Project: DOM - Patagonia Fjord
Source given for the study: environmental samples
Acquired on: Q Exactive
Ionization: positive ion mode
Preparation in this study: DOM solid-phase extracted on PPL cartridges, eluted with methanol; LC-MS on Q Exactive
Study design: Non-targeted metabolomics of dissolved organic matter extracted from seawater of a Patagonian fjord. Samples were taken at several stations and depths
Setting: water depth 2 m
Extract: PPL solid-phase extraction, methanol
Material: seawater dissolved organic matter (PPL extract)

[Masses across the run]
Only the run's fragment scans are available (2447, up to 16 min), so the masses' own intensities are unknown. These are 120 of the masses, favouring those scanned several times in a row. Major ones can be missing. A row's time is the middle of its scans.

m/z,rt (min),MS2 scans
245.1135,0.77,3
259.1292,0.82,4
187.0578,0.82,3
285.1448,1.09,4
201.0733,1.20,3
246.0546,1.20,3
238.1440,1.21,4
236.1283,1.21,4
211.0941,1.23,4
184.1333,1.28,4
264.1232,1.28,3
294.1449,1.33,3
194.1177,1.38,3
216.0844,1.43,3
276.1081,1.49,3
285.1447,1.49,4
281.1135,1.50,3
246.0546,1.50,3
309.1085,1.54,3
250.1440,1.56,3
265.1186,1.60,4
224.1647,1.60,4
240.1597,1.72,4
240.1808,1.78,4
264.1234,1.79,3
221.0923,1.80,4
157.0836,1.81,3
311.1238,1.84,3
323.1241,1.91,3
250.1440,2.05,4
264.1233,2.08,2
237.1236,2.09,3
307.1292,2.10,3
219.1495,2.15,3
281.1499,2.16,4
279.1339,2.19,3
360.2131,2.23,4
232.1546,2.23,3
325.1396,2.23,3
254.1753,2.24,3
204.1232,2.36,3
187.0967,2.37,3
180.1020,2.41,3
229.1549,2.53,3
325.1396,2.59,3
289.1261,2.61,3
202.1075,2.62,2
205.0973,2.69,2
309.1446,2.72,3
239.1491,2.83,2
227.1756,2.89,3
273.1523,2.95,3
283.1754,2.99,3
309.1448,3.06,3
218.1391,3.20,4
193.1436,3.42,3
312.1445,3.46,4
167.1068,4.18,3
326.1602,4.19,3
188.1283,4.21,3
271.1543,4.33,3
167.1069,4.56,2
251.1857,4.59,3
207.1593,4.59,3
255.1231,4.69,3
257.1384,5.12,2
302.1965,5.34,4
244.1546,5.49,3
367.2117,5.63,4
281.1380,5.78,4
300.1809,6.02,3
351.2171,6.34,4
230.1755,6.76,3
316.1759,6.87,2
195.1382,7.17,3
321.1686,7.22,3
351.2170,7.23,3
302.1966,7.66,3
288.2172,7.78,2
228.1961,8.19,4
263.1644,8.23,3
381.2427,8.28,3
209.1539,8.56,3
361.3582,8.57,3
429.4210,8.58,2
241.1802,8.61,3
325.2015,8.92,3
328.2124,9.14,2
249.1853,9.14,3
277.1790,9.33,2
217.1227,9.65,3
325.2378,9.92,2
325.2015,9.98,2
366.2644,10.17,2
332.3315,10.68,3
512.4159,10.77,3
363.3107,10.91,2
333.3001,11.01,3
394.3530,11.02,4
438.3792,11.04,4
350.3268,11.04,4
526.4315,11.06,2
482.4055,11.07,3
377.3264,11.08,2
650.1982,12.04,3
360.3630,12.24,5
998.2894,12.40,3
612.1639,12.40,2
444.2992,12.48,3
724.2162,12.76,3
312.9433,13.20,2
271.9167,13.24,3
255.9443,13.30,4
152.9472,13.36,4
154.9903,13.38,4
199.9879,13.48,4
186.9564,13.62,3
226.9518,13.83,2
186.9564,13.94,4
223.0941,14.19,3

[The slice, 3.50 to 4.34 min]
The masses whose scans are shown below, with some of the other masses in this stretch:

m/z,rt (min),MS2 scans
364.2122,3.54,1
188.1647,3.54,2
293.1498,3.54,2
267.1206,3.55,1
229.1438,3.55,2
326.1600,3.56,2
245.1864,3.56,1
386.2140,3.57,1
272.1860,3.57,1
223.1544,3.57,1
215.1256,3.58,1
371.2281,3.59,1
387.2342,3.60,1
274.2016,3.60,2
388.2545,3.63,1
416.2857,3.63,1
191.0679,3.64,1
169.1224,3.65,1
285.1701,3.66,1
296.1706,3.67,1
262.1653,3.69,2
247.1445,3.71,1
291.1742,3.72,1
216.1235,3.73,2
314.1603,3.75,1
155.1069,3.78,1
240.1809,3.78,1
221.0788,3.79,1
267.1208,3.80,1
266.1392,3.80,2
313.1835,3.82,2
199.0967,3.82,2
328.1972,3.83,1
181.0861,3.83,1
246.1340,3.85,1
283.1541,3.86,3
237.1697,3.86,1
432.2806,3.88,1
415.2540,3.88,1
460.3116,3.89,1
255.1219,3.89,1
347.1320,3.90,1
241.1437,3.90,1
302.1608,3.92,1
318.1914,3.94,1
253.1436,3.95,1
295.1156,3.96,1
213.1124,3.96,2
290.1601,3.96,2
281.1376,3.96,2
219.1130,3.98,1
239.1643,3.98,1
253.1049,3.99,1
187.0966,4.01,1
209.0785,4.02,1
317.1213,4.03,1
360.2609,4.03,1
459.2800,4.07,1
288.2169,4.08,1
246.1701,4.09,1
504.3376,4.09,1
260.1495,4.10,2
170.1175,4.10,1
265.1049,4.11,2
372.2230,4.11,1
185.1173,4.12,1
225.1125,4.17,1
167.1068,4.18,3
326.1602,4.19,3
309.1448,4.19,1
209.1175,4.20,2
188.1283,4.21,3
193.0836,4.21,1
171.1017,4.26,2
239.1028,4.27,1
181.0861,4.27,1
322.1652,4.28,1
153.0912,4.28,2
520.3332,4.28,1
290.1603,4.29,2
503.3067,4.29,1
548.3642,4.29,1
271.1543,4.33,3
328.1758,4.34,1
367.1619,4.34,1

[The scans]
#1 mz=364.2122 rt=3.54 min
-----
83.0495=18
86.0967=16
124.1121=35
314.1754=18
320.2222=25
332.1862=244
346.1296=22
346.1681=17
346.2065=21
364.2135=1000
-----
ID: Likely formula C20H29NO5 ([M+H]+, ion C20H30NO5+). (p = 0.81).
Peak assignments: 364.2135 = precursor; 332.1862 = C19H26NO4+ loss of CH4O; 320.2222 = C19H30NO3+ loss of CO2; 314.1754 = C19H24NO3+; 124.1121 = C8H14N+; 86.0967 = C5H12N+; 83.0495 = C5H7O+

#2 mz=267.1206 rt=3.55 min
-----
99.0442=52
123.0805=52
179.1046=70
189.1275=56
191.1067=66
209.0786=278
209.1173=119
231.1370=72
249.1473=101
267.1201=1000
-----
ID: Likely formula C12H20O5 ([M+Na]+, ion C12H20NaO5+). (p = 0.74).
Peak assignments: 267.1201 = precursor; 209.1173 = C12H17O3+; 209.0786 = C9H14NaO4+ loss of C3H6O; 191.1067 = C12H15O2+; 179.1046 = C9H16NaO2+ loss of C3H4O3; 99.0442 = C5H7O2+

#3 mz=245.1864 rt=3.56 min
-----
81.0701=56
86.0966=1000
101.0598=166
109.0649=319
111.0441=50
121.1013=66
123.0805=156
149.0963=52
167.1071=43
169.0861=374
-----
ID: Tentatively Leucylleucine, CC(C)CC(N)C(=O)NC(CC(C)C)C(=O)O or a related isomer (C12H24N2O3, [M+H]+). (p = 0.65).
Peak assignments: 167.1071 = C10H15O2+; 149.0963 = C10H13O+; 111.0441 = C6H7O2+; 109.0649 = C7H9O+; 101.0598 = C5H9O2+; 86.0966 = C5H12N+; 81.0701 = C6H9+

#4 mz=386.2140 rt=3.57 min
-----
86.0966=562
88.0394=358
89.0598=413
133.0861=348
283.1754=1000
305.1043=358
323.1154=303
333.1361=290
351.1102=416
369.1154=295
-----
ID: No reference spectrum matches. Formula: undetermined. Small ions: 89.0598 C4H9O2+, 88.0394 C3H6NO2+, 86.0966 C5H12N+. Commonly read as 89.0598 (polyethylene glycol unit), 86.0966 (leucine or isoleucine immonium), though other structures fit.

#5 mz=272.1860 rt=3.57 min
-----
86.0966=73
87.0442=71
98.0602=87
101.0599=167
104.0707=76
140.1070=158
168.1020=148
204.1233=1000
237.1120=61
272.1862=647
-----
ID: Ion formula probably C14H26NO4+. (p = 0.80).
Peak assignments: 272.1862 = precursor; 204.1233 = C9H18NO4+ loss of C5H8; 168.1020 = C9H14NO2+; 140.1070 = C8H14NO+; 104.0707 = C4H10NO2+; 101.0599 = C5H9O2+; 98.0602 = C5H8NO+; 87.0442 = C4H7O2+; 86.0966 = C5H12N+

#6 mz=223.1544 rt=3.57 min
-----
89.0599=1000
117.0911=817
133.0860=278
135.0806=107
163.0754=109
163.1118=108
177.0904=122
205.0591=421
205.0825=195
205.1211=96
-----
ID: [M+H]+ of C10H22O5; best candidate, uncertain: 3,6,9,12-Tetraoxatetradecan-1-ol, CCOCCOCCOCCOCCO. (p = 0.55). Class: Organooxygen compounds.
Structure candidates for C10H22O5 [M+H]+, most likely first: 3,6,9,12-Tetraoxatetradecan-1-ol, CCOCCOCCOCCOCCO: 0.55; none of these: 0.45
Peak assignments: 135.0806 = C9H11O+; 117.0911 = C6H13O2+; 89.0599 = C4H9O2+

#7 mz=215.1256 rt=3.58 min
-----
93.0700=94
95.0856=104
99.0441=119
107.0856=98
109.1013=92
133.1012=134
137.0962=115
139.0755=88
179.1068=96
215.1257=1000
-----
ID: Likely formula C9H20O4 ([M+Na]+, ion C9H20NaO4+). Another ion of the same compound would help confirm this. (p = 0.81).
Peak assignments: 215.1257 = precursor; 137.0962 = C9H13O+; 109.1013 = C8H13+; 107.0856 = C8H11+; 99.0441 = C5H7O2+; 95.0856 = C7H11+; 93.0700 = C7H9+

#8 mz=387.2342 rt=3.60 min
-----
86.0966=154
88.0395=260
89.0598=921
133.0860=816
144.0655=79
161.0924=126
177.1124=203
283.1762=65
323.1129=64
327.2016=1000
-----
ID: Likely formula C15H31NO9 ([M+NH4]+, ion C15H35N2O9+). (p = 0.81).
Structure candidates for C15H31NO9 [M+NH4]+, most likely first: NC(=O)OCCOCCOCCOCCOCCOCCOCCO (in silico): 0.20; none of these: 0.80
Peak assignments: 327.2016 = C14H31O8+ loss of CH4N2O; 283.1762 = C12H27O7+; 177.1124 = C8H17O4+; 161.0924 = C6H13N2O3+; 144.0655 = C6H10NO3+; 89.0598 = C4H9O2+; 88.0395 = C3H6NO2+; 86.0966 = C5H12N+

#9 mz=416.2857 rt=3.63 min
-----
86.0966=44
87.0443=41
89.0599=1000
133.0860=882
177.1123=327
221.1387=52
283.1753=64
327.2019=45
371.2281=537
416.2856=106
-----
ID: Likely formula C18H38O9 ([M+NH4]+, ion C18H42NO9+). (p = 0.83). Class: Organooxygen compounds.
Structure candidates for C18H38O9 [M+NH4]+, most likely first: 3,6,9,12,15,18,21,24-octaoxahexacosan-1-ol, CCOCCOCCOCCOCCOCCOCCOCCOCCO: 0.41; none of these: 0.59
Peak assignments: 416.2856 = precursor; 371.2281 = C16H35O9+ loss of C2H7N; 327.2019 = C14H31O8+ loss of C4H11NO; 283.1753 = C12H27O7+; 221.1387 = C10H21O5+; 177.1123 = C8H17O4+; 89.0599 = C4H9O2+; 87.0443 = C4H7O2+

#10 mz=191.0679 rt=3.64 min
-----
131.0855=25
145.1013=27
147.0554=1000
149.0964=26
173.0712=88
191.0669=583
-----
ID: Composition C9H12NaO3+; not identified further. Another ion of the same compound would help confirm this.

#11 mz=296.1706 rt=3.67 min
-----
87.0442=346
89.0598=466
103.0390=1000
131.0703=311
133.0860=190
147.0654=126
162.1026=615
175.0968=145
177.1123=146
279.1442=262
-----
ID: [M+NH4]+ of C12H22O7; best candidate, uncertain: 1,4,7,10,13,16-hexaoxacyclooctadecan-2-one, O=C1COCCOCCOCCOCCOCCO1. (p = 0.65).
Structure candidates for C12H22O7 [M+NH4]+, most likely first: 1,4,7,10,13,16-hexaoxacyclooctadecan-2-one, O=C1COCCOCCOCCOCCOCCO1: 0.65; none of these: 0.35
Peak assignments: 279.1442 = C12H23O7+ loss of NH3; 177.1123 = C8H17O4+; 175.0968 = C8H15O4+; 147.0654 = C6H11O4+; 131.0703 = C6H11O3+; 103.0390 = C4H7O3+; 89.0598 = C4H9O2+; 87.0442 = C4H7O2+

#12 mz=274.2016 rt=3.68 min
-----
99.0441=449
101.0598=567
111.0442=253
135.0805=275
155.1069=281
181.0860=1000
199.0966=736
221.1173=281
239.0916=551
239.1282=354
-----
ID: Composition C14H28NO4+; not identified further.

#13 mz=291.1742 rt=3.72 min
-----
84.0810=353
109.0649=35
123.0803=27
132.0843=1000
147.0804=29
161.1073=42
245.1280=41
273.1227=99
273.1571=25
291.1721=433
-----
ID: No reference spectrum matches. Tentative formulas, best first: C13H27N2O3S+ 0.50. Small ions: 84.0810 C5H10N+. Commonly read as 84.0810 (lysine or pipecolate immonium), though other structures fit.

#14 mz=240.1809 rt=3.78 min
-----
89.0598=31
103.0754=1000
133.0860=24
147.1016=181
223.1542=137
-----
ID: C10H22O5, seen as [M+NH4]+; assigned to Tetraglyme, COCCOCCOCCOCCOC. (p = 0.97). Class: Organooxygen compounds.
Structure candidates for C10H22O5 [M+NH4]+, most likely first: Tetraglyme, COCCOCCOCCOCCOC: 0.97; none of these: 0.03
Peak assignments: 223.1542 = C10H23O5+ loss of NH3; 147.1016 = C7H15O3+ from *CCOCCOCCOC; 103.0754 = C5H11O2+ from *CCOCCOC

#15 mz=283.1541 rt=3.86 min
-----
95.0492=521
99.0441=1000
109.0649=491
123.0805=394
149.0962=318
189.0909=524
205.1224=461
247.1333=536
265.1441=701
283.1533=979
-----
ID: Composition C15H23O5+; not identified further. (p = 1.00).
Peak assignments: 283.1533 = precursor; 265.1441 = C15H21O4+ loss of H2O; 247.1333 = C15H19O3+ loss of 2 H2O; 205.1224 = C13H17O2+ loss of C2H6O3; 189.0909 = C12H13O2+; 149.0962 = C10H13O+; 109.0649 = C7H9O+; 99.0441 = C5H7O2+; 95.0492 = C6H7O+

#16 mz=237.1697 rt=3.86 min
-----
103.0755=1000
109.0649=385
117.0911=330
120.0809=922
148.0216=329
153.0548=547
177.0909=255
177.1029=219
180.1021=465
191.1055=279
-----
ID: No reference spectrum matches. Formula: undetermined. Small ions: 120.0809 C8H10N+, 117.0911 C6H13O2+, 103.0755 C5H11O2+. Commonly read as 120.0809 (phenylalanine immonium), though other structures fit.

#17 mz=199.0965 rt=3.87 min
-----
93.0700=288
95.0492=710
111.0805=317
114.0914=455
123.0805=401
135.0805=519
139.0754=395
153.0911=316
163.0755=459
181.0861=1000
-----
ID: Likely formula C10H14O4 ([M+H]+, ion C10H15O4+). (p = 0.84).
Peak assignments: 181.0861 = C10H13O3+ loss of H2O; 163.0755 = C10H11O2+ loss of 2 H2O; 153.0911 = C9H13O2+ loss of CH2O2; 139.0754 = C8H11O2+ loss of C2H4O2; 135.0805 = C9H11O+ loss of CH2O2 + H2O; 111.0805 = C7H11O+ loss of C3H4O3; 95.0492 = C6H7O+; 93.0700 = C7H9+

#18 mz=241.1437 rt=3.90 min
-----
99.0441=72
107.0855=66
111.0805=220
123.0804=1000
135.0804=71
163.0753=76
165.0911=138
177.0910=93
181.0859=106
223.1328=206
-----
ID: Likely formula C13H20O4 ([M+H]+, ion C13H21O4+). (p = 0.96).
Peak assignments: 223.1328 = C13H19O3+ loss of H2O; 181.0859 = C10H13O3+ loss of C3H8O; 177.0910 = C11H13O2+; 165.0911 = C10H13O2+ loss of C3H8O2; 163.0753 = C10H11O2+; 135.0804 = C9H11O+; 111.0805 = C7H11O+; 107.0855 = C8H11+; 99.0441 = C5H7O2+

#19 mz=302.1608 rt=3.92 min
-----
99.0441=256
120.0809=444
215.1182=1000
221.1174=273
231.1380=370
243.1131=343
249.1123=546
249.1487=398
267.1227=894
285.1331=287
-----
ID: Ion formula probably C14H24NO6+. A better scan would help confirm this. (p = 0.54).
Peak assignments: 285.1331 = C14H21O6+ loss of NH3; 267.1227 = C14H19O5+ loss of H2O + NH3; 249.1123 = C14H17O4+ loss of 2 H2O + NH3; 221.1174 = C13H17O3+; 99.0441 = C5H7O2+

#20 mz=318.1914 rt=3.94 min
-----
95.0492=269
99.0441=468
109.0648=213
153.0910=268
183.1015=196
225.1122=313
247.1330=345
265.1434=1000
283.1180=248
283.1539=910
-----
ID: Likely formula C15H24O6 ([M+NH4]+, ion C15H28NO6+). (p = 0.93).
Peak assignments: 283.1539 = C15H23O5+ loss of H2O + NH3; 265.1434 = C15H21O4+ loss of 2 H2O + NH3; 247.1330 = C15H19O3+; 225.1122 = C12H17O4+; 183.1015 = C10H15O3+; 153.0910 = C9H13O2+; 109.0648 = C7H9O+; 99.0441 = C5H7O2+; 95.0492 = C6H7O+

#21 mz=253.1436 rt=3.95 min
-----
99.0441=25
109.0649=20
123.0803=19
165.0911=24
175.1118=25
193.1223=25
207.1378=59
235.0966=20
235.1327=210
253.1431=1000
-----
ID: Likely formula C14H20O4 ([M+H]+, ion C14H21O4+). (p = 0.85).
Peak assignments: 253.1431 = precursor; 235.1327 = C14H19O3+ loss of H2O; 207.1378 = C13H19O2+ loss of CH2O2; 193.1223 = C12H17O2+ loss of C2H4O2; 175.1118 = C12H15O+ loss of C2H6O3; 165.0911 = C10H13O2+ loss of C4H8O2; 109.0649 = C7H9O+; 99.0441 = C5H7O2+

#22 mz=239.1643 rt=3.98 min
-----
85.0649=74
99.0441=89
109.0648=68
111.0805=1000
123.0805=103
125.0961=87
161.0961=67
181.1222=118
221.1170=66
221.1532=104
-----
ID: Composition C14H23O3+; not identified further. (p = 0.99).
Peak assignments: 221.1532 = C14H21O2+ loss of H2O; 181.1222 = C11H17O2+ loss of C3H6O; 161.0961 = C11H13O+; 125.0961 = C8H13O+; 111.0805 = C7H11O+; 109.0648 = C7H9O+; 99.0441 = C5H7O2+; 85.0649 = C5H9O+

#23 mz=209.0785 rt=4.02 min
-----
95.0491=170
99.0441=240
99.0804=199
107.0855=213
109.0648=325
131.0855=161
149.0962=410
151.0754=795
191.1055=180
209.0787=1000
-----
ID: Likely formula C9H14O4 ([M+Na]+, ion C9H14NaO4+). Another ion of the same compound would help confirm this. (p = 0.84).
Peak assignments: 209.0787 = precursor; 151.0754 = C9H11O2+; 109.0648 = C7H9O+; 107.0855 = C8H11+; 99.0804 = C6H11O+; 99.0441 = C5H7O2+; 95.0491 = C6H7O+

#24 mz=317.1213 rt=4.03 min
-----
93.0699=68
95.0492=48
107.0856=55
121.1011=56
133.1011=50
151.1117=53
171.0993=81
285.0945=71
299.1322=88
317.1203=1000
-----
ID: Likely formula C12H22O8 ([M+Na]+, ion C12H22NaO8+). Another ion of the same compound would help confirm this. (p = 0.85).
Peak assignments: 317.1203 = precursor; 285.0945 = C11H18NaO7+ loss of CH4O; 171.0993 = C7H16NaO3+; 151.1117 = C10H15O+; 107.0856 = C8H11+; 95.0492 = C6H7O+; 93.0699 = C7H9+

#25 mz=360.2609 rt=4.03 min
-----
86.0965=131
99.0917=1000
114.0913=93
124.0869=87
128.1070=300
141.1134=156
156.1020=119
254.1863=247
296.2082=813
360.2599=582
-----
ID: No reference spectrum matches. Tentative formulas, best first: C16H34N5O4+ 0.70. The first would be C16H33N5O4 as [M+H]+. Assuming C16H34N5O4+: peaks explained: 296.2082 C14H26N5O2+, 254.1863 C13H24N3O2+, 156.1020 C8H14NO2+, 141.1134 C6H13N4+, 128.1070 C7H14NO+, 124.0869 C6H10N3+, 114.0913 C6H12NO+, 99.0917 C5H11N2+, 86.0965 C5H12N+.

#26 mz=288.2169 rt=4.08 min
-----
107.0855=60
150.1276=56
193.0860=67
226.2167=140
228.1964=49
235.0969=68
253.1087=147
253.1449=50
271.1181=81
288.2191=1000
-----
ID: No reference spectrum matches. Formula: undetermined. Precursor loses C2H4O2 to 228.1964.

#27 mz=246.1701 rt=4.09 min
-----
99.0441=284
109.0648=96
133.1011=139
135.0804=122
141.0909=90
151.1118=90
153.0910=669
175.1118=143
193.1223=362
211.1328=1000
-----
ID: Likely formula C12H20O4 ([M+NH4]+, ion C12H24NO4+). (p = 0.94).
Peak assignments: 211.1328 = C12H19O3+ loss of H2O + NH3; 193.1223 = C12H17O2+ loss of 2 H2O + NH3; 175.1118 = C12H15O+; 153.0910 = C9H13O2+; 151.1118 = C10H15O+; 141.0909 = C8H13O2+; 135.0804 = C9H11O+; 109.0648 = C7H9O+; 99.0441 = C5H7O2+

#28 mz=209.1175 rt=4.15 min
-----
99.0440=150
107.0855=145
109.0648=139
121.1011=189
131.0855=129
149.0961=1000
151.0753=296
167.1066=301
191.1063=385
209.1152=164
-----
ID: Composition C12H17O3+; not identified further. Possibly formed in the source. (p = 1.00).
Peak assignments: 209.1152 = precursor; 191.1063 = C12H15O2+ loss of H2O; 167.1066 = C10H15O2+ loss of C2H2O; 151.0753 = C9H11O2+ loss of C3H6O; 149.0961 = C10H13O+ loss of C2H4O2; 131.0855 = C10H11+ loss of C2H6O3; 109.0648 = C7H9O+; 107.0855 = C8H11+; 99.0440 = C5H7O2+

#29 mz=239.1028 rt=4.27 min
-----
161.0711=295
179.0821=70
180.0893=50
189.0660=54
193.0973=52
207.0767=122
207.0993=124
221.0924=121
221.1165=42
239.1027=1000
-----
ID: Likely formula C11H14N2O4 ([M+H]+, ion C11H15N2O4+). (p = 0.95).
Structure candidates for C11H14N2O4 [M+H]+, most likely first: 3-[5-(3-methoxy-3-oxopropyl)pyrazin-2-yl]propanoic acid, COC(=O)CCc1cnc(CCC(=O)O)cn1: 0.17; none of these: 0.83
Peak assignments: 239.1027 = precursor; 221.0924 = C11H13N2O3+ loss of H2O; 207.0767 = C10H11N2O3+ loss of CH4O; 193.0973 = C10H13N2O2+ loss of CH2O2; 189.0660 = C10H9N2O2+; 180.0893 = C9H12N2O2+•; 179.0821 = C9H11N2O2+ loss of C2H4O2; 161.0711 = C9H9N2O+ loss of C2H6O3

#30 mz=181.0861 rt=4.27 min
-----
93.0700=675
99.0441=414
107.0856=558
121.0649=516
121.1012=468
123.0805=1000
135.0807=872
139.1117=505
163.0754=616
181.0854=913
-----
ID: Composition C10H13O3+; not identified further. (p = 1.00).
Peak assignments: 181.0854 = precursor; 163.0754 = C10H11O2+ loss of H2O; 135.0807 = C9H11O+ loss of CH2O2; 121.0649 = C8H9O+ loss of C2H4O2; 107.0856 = C8H11+ loss of C2H2O3; 99.0441 = C5H7O2+ loss of C5H6O; 93.0700 = C7H9+ loss of C3H4O3

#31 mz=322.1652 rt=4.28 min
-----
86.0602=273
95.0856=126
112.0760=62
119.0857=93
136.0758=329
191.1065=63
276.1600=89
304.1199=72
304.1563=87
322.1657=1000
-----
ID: Likely formula C17H23NO5 ([M+H]+, ion C17H24NO5+). (p = 0.72).
Peak assignments: 322.1657 = precursor; 276.1600 = C16H22NO3+ loss of CH2O2; 191.1065 = C12H15O2+; 136.0758 = C8H10NO+; 119.0857 = C9H11+; 112.0760 = C6H10NO+; 95.0856 = C7H11+; 86.0602 = C4H8NO+

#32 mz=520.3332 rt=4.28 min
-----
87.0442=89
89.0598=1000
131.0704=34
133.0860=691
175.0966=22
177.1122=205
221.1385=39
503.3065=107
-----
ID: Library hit: undecaethylene glycol; C22H46O12; [M+NH4]+; C(COCCOCCOCCO)OCCOCCOCCOCCOCCOCCOCCO.
Peak assignments: 503.3065 = C22H47O12+ loss of NH3; 221.1385 = C10H21O5+ from *CCOCCOCCOCCOCCO; 177.1122 = C8H17O4+ from *CCOCCOCCOCCO; 175.0966 = C8H15O4+; 131.0704 = C6H11O3+; 89.0598 = C4H9O2+ from *CCOCCO; 87.0442 = C4H7O2+

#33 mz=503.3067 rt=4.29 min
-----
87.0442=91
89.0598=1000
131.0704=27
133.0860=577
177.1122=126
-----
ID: Appears at about the same time as scan 32, and the two masses fit one molecule, C22H46O12, as [M+NH4]+ there and [M+H]+ here. C22H46O12, seen as [M+H]+. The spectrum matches undecaethylene glycol, OCCOCCOCCOCCOCCOCCOCCOCCOCCOCCOCCO (MSI level 2). Class: Organic oxygen compounds > Organooxygen compounds.
Peak assignments: 177.1122 = C8H17O4+ from *CCOCCOCCOCCO; 131.0704 = C6H11O3+; 89.0598 = C4H9O2+ from *CCOCCO; 87.0442 = C4H7O2+

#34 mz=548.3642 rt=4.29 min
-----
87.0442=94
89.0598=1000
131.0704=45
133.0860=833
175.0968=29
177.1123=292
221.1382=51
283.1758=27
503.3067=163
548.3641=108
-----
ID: Likely formula C24H50O12 ([M+NH4]+, ion C24H54NO12+). (p = 0.95). Class: Organooxygen compounds.
Structure candidates for C24H50O12 [M+NH4]+, most likely first: CCOCCOCCOCCOCCOCCOCCOCCOCCOCCOCCOCCO (in silico): 0.13; none of these: 0.87
Peak assignments: 548.3641 = precursor; 503.3067 = C22H47O12+ loss of C2H7N; 221.1382 = C10H21O5+; 177.1123 = C8H17O4+; 131.0704 = C6H11O3+; 89.0598 = C4H9O2+; 87.0442 = C4H7O2+

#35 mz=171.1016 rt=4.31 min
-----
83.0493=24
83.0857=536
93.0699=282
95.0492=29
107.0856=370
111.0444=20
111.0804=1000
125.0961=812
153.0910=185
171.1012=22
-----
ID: Composition C9H15O3+; not identified further. (p = 1.00).
Peak assignments: 171.1012 = precursor; 153.0910 = C9H13O2+ loss of H2O; 125.0961 = C8H13O+ loss of CH2O2; 111.0804 = C7H11O+ loss of C2H4O2; 107.0856 = C8H11+ loss of CH2O2 + H2O; 93.0699 = C7H9+ loss of C2H6O3; 83.0857 = C6H11+ loss of C3H4O3

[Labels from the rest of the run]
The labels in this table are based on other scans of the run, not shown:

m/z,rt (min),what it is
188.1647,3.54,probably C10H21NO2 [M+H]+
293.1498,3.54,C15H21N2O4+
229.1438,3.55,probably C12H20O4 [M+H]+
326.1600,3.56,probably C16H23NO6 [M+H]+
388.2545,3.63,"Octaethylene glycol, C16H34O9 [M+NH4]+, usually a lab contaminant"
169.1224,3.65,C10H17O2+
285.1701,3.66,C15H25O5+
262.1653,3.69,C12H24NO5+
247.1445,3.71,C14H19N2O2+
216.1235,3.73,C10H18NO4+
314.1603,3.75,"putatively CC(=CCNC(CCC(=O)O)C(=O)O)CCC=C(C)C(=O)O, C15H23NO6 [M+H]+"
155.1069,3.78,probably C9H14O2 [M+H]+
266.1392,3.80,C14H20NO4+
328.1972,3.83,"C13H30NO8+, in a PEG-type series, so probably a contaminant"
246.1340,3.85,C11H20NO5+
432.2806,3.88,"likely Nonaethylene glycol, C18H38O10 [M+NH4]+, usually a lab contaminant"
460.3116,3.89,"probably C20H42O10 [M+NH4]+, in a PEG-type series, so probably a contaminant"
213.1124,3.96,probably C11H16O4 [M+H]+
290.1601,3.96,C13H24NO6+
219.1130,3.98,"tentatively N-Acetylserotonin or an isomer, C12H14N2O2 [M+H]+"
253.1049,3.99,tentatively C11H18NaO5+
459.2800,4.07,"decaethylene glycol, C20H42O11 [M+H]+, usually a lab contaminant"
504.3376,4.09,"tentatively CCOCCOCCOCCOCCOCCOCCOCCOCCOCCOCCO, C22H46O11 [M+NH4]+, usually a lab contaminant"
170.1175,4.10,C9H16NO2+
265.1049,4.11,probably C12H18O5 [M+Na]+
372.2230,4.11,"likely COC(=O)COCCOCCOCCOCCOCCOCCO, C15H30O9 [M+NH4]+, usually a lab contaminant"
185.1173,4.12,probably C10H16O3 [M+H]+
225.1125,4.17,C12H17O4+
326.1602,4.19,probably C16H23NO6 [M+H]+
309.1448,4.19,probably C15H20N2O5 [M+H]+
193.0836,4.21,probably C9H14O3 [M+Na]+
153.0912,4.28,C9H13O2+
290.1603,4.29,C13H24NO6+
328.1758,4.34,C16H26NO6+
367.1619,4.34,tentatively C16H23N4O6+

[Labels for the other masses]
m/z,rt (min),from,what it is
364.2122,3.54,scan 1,probably C20H29NO5 [M+H]+
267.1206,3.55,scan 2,probably C12H20O5 [M+Na]+
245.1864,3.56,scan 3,"tentatively Leucylleucine or an isomer, C12H24N2O3 [M+H]+"
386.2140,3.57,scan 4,unassigned
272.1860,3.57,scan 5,tentatively C14H26NO4+
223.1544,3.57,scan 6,"tentatively 3,6,9,12-Tetraoxatetradecan-1-ol, C10H22O5 [M+H]+, usually a lab contaminant"
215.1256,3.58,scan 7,probably C9H20O4 [M+Na]+
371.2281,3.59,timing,"probably [M+H]+ of the molecule that gives 388.2545 (Octaethylene glycol), usually a lab contaminant"
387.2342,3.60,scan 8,probably C15H31NO9 [M+NH4]+
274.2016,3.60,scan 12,probably C14H28NO4+
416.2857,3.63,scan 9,"probably C18H38O9 [M+NH4]+, in a PEG-type series, so probably a contaminant"
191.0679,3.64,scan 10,probably C9H12NaO3+
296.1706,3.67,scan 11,"tentatively 1,4,7,10,13,16-hexaoxacyclooctadecan-2-one, C12H22O7 [M+NH4]+, usually a lab contaminant"
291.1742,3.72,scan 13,unassigned
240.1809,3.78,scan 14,"Tetraglyme, C10H22O5 [M+NH4]+, usually a lab contaminant"
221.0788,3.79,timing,probably [M+Na]+ of the molecule that gives 199.0967 (C10H14O4)
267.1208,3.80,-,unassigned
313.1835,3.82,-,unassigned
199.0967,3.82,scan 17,probably C10H14O4 [M+H]+
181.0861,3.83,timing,probably [M+H-H2O]+ of the molecule that gives 199.0967 (C10H14O4)
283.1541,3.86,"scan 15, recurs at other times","C15H23O5+ (perhaps background, or a peak's tail)"
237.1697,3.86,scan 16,unassigned
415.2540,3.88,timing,"probably [M+H]+ of the molecule that gives 432.2806 (likely Nonaethylene glycol), usually a lab contaminant"
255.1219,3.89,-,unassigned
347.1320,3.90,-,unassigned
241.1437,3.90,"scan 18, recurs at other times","probably C13H20O4 [M+H]+ (perhaps background, or a peak's tail)"
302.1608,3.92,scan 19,tentatively C14H24NO6+
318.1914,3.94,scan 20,probably C15H24O6 [M+NH4]+
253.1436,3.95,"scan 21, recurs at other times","probably C14H20O4 [M+H]+ (perhaps background, or a peak's tail)"
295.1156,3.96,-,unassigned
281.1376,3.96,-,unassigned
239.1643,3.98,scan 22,C14H23O3+
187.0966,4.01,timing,probably [M+H]+ of the molecule that gives 209.0785 (C9H14O4)
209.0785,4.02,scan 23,probably C9H14O4 [M+Na]+
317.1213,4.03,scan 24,probably C12H22O8 [M+Na]+
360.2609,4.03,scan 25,unassigned
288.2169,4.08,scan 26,unassigned
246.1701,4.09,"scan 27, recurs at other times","probably C12H20O4 [M+NH4]+ (perhaps background, or a peak's tail)"
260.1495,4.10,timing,probably [M+NH4]+ of the molecule that gives 265.1049 (C12H18O5)
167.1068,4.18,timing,probably [M+H-H2O]+ of the molecule that gives 185.1173 (C10H16O3)
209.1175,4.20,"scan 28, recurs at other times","C12H17O3+ (perhaps background, or a peak's tail)"
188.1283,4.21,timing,probably [M+NH4]+ of the molecule that gives 193.0836 (C9H14O3)
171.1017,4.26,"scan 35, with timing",probably [M+H]+ of the molecule that gives 193.0836 (C9H14O3)
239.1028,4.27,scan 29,probably C11H14N2O4 [M+H]+
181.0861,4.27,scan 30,C10H13O3+
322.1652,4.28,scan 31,probably C17H23NO5 [M+H]+
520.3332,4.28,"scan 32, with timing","probably [M+NH4]+ of the molecule that gives 503.3067 (putatively undecaethylene glycol), usually a lab contaminant"
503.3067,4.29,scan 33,"putatively undecaethylene glycol, C22H46O12 [M+H]+, usually a lab contaminant"
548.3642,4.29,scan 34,"probably C24H50O12 [M+NH4]+, in a PEG-type series, so probably a contaminant"
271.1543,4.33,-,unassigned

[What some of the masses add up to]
- At 3.63 min, 2 masses probably come from one molecule, Octaethylene glycol (C16H34O9), usually a lab contaminant: 388.2545 [M+NH4]+ and 371.2281 [M+H]+.
- At 3.82 min, 3 masses probably come from one molecule, C10H14O4: 199.0967 [M+H]+, 221.0788 [M+Na]+ and 181.0861 [M+H-H2O]+.
- At 3.88 min, 2 masses probably come from one molecule, likely Nonaethylene glycol (C18H38O10), usually a lab contaminant: 432.2806 [M+NH4]+ and 415.2540 [M+H]+.
- At 4.02 min, 2 masses probably come from one molecule, C9H14O4: 209.0785 [M+Na]+ and 187.0966 [M+H]+.
- At 4.11 min, 2 masses probably come from one molecule, C12H18O5: 265.1049 [M+Na]+ and 260.1495 [M+NH4]+.
- At 4.12 min, 2 masses probably come from one molecule, C10H16O3: 185.1173 [M+H]+ and 167.1068 [M+H-H2O]+.
- At 4.21 min, 3 masses probably come from one molecule, C9H14O3: 193.0836 [M+Na]+, 171.1017 [M+H]+ and 188.1283 [M+NH4]+.
- At 4.29 min, 2 masses probably come from one molecule, putatively undecaethylene glycol (C22H46O12), usually a lab contaminant: 503.3067 [M+H]+ and 520.3332 [M+NH4]+.